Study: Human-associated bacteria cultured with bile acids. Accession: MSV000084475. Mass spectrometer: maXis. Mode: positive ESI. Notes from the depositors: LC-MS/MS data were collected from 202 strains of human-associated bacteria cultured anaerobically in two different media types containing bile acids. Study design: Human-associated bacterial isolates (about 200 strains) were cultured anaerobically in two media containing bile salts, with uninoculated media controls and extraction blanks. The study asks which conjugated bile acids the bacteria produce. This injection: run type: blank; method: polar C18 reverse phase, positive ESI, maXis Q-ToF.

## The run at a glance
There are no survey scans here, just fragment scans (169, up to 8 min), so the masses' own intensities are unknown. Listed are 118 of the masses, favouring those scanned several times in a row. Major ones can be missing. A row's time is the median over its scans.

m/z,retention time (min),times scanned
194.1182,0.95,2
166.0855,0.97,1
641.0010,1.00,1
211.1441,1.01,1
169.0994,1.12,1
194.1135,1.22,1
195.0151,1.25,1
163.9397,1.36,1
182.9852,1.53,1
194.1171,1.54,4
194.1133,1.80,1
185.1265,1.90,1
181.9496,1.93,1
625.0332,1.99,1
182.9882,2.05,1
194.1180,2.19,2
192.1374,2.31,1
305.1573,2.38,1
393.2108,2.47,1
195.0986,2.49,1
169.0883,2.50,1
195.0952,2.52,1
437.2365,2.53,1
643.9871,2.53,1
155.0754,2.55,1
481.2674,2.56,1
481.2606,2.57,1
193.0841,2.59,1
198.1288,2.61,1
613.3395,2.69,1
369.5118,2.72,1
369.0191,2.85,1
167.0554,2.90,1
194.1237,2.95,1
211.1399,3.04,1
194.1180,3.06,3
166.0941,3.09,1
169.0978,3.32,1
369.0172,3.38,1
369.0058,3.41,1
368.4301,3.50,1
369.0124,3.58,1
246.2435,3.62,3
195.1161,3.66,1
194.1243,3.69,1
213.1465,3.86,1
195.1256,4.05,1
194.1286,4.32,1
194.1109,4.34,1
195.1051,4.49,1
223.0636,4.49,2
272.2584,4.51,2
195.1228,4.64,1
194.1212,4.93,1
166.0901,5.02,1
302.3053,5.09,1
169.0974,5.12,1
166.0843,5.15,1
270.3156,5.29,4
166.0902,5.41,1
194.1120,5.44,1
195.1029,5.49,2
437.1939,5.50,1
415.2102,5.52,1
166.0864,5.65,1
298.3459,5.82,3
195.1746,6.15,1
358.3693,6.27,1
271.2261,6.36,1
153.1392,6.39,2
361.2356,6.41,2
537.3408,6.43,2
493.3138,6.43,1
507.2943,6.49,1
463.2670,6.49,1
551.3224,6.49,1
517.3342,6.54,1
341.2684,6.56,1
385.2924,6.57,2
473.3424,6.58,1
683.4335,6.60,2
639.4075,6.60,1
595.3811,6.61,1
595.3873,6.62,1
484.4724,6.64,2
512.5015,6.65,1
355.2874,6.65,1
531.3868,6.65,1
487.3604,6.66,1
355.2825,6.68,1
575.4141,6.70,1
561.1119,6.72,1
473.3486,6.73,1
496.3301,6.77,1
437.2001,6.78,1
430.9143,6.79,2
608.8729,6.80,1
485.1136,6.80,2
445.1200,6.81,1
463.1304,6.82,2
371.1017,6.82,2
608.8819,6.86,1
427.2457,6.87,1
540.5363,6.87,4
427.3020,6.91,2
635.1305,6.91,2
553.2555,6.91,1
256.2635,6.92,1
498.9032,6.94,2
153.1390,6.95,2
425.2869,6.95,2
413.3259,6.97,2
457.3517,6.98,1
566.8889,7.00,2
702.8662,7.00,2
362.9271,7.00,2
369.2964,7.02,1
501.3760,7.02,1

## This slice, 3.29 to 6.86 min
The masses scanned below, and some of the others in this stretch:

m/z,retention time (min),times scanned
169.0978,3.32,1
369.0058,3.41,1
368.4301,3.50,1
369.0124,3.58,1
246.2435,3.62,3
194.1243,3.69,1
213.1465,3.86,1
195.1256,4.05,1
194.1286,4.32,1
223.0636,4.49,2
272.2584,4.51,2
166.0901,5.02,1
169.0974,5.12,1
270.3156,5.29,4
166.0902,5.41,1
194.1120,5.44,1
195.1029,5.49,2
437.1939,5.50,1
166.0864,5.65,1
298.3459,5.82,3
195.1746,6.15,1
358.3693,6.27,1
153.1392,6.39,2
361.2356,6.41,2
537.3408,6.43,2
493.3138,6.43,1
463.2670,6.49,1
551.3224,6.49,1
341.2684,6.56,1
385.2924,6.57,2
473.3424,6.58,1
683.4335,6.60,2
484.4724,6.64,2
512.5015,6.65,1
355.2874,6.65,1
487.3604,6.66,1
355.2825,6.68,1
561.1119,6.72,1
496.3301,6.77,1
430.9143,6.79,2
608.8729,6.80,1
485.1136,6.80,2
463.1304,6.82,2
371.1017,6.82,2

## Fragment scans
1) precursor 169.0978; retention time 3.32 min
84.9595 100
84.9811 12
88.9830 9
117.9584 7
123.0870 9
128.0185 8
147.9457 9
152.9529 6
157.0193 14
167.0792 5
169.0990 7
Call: Ion formula probably C8H13N2O2+. This scan alone may not settle the call. Much of the strong signal is not assigned to this ion.

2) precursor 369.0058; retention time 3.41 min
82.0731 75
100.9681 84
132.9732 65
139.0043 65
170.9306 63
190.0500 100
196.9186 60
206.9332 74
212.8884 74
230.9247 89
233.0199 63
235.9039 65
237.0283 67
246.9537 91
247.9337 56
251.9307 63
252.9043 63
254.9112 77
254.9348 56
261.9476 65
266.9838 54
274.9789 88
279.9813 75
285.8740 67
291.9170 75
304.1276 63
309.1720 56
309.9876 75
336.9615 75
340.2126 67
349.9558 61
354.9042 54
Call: Likely inorganic or metal-containing ion.

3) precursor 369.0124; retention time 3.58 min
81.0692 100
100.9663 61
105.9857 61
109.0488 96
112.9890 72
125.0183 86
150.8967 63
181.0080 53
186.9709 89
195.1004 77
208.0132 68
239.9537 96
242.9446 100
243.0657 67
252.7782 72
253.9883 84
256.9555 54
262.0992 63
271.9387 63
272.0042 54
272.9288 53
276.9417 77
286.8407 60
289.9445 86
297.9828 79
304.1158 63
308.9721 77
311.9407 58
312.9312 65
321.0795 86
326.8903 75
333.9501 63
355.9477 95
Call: Likely inorganic or metal-containing ion.

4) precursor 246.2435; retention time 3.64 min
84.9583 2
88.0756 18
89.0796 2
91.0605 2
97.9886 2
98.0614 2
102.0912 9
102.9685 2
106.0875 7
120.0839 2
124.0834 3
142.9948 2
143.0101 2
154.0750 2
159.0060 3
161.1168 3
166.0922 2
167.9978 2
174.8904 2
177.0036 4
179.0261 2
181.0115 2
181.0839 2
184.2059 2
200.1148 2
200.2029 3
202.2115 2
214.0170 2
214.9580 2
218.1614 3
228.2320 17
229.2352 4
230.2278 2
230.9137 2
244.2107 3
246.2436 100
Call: Ion formula C14H32NO2+; adduct and structure open.

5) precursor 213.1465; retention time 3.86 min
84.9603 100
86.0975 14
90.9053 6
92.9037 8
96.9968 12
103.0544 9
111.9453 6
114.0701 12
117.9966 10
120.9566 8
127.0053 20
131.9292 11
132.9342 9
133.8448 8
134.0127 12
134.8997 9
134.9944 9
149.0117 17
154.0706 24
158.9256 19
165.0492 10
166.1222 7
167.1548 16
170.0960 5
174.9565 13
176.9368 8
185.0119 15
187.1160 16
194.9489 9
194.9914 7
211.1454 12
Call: Low-mass fragments fit 167.1548 C10H19N2+.

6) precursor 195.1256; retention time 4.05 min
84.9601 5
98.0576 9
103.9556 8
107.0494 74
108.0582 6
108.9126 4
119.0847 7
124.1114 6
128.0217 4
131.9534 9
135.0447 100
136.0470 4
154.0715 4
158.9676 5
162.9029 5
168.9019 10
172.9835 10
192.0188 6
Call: Low-mass fragments fit 124.1114 C8H14N+, 119.0847 C9H11+.

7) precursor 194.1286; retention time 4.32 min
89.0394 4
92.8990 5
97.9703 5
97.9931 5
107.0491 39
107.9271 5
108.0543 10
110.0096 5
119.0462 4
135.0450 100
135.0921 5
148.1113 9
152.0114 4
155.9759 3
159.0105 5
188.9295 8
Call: Ion formula probably C10H16N3O+. The call may need more than this one scan. Much of the strong signal is not assigned to this ion.

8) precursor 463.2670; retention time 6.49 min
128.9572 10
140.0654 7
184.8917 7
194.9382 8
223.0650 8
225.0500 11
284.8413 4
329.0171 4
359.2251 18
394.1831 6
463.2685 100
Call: Ion formula probably C24H40NaO7+. This scan alone may not settle the call.

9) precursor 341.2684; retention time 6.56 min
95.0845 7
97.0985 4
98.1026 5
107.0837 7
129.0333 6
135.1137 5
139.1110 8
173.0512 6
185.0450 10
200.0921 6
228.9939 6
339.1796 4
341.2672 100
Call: Ion formula probably C20H37O4+. This scan alone may not settle the call.

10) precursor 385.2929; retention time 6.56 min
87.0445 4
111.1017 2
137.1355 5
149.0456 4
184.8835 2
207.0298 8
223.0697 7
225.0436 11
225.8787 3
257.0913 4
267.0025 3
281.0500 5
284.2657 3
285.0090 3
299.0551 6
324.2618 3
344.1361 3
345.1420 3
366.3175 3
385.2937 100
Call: Likely siloxane background ion. This scan alone may not settle the call.

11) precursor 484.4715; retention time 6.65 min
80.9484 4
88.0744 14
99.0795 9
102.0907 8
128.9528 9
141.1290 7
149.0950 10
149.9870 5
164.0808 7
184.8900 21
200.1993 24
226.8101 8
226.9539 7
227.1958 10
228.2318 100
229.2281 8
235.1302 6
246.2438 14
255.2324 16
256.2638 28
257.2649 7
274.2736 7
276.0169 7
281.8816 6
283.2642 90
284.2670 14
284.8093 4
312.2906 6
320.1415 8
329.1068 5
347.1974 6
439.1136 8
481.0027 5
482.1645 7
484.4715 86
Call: Ion formula C30H62NO3+; adduct and structure open. This scan alone may not settle the call.
Annotated peaks: m/z 484.4715 precursor | m/z 312.2906 C19H38NO2+ | m/z 283.2642 C18H35O2+ | m/z 274.2736 C16H36NO2+ | m/z 256.2638 C16H34NO+ | m/z 255.2324 C16H31O2+ | m/z 246.2438 C14H32NO2+ | m/z 228.2318 C14H30NO+ | m/z 102.0907 C5H12NO+ | m/z 99.0795 C6H11O+

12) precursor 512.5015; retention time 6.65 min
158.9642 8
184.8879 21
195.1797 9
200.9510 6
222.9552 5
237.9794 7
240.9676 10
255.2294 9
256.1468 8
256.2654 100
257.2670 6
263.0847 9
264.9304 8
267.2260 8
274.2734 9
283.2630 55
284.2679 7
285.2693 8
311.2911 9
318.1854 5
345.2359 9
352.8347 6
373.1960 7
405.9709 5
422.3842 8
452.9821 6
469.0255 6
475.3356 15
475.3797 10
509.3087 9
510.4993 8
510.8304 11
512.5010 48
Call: Ion formula probably C32H66NO3+. This scan alone may not settle the call.

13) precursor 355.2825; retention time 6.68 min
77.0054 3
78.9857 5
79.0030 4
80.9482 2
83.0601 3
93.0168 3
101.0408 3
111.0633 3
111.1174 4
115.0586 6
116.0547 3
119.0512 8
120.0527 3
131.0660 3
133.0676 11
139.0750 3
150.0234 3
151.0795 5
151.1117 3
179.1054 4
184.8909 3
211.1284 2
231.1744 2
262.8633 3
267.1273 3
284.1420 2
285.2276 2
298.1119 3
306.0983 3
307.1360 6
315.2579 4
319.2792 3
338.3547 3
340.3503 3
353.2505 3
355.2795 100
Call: Low-mass fragments fit 111.1174 C8H15+, 83.0601 C4H7N2+.

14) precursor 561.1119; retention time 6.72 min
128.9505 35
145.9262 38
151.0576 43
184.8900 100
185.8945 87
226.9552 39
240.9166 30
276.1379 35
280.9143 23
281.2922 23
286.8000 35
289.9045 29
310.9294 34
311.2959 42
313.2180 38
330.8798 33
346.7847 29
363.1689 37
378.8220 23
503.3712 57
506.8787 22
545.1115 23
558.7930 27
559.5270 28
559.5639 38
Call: Likely inorganic or metal-containing ion.

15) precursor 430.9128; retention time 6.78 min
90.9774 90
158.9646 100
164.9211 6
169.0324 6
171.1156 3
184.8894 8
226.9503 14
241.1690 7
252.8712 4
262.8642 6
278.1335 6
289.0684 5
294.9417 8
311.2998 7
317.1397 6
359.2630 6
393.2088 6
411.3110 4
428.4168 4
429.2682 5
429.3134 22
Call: Likely salt cluster ion.

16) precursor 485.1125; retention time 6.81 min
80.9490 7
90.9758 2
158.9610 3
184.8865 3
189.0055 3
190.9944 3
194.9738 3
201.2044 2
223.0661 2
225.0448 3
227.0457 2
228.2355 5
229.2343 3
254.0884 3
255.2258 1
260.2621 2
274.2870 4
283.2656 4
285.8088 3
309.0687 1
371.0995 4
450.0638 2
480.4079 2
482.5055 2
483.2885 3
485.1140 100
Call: Ion formula C23H21F3N2NaO3S+; adduct and structure open. This ion alone may not settle the call.

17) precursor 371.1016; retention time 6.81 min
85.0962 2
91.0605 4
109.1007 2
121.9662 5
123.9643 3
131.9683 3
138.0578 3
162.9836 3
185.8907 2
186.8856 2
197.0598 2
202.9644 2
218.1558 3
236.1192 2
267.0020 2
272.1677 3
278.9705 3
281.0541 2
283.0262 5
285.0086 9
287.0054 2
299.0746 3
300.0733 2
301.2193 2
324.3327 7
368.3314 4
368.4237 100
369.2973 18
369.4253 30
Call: Likely siloxane background ion. This scan alone may not settle the call.

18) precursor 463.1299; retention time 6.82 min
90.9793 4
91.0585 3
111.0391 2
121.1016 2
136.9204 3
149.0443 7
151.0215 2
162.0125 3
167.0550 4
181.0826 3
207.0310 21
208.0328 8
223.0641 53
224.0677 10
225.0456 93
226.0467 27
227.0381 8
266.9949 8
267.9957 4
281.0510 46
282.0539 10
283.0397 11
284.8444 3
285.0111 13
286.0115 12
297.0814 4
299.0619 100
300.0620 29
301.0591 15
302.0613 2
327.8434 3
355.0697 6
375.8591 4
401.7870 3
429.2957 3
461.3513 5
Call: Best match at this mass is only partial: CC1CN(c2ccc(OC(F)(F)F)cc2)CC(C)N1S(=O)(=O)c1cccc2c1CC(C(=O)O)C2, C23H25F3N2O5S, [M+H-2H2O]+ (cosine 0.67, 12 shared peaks).

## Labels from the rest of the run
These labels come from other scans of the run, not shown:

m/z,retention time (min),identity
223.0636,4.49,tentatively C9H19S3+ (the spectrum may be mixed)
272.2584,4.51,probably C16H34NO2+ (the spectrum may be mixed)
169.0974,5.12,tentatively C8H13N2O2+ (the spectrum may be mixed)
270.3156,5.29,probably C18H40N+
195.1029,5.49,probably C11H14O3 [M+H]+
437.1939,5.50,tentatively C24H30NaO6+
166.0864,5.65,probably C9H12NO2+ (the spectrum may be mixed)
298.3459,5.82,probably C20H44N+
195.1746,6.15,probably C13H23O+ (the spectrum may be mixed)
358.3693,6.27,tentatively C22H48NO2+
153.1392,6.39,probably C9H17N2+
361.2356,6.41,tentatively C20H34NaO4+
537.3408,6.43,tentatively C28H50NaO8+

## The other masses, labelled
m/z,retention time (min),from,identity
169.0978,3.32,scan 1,tentatively C8H13N2O2+ (the spectrum may be mixed)
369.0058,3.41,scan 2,probably an inorganic or metal-containing ion
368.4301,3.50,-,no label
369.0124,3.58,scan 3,probably an inorganic or metal-containing ion
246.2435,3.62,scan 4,probably C14H32NO2+
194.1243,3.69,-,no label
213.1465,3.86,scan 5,no label
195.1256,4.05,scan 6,no label
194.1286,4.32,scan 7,tentatively C10H16N3O+ (the spectrum may be mixed)
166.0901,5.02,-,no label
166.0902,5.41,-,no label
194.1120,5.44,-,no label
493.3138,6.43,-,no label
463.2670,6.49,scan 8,tentatively C24H40NaO7+
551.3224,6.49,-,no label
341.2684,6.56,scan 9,tentatively C20H37O4+
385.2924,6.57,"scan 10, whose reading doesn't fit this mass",no label
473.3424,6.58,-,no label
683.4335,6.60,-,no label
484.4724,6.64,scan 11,probably C30H62NO3+
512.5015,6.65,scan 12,tentatively C32H66NO3+
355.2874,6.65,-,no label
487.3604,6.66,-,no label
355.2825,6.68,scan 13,no label
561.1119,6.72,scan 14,probably an inorganic or metal-containing ion
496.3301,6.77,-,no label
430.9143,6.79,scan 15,probably a salt cluster ion
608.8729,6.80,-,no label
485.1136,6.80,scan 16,probably C23H21F3N2NaO3S+
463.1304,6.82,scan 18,no label
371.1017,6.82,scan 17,probably a siloxane background ion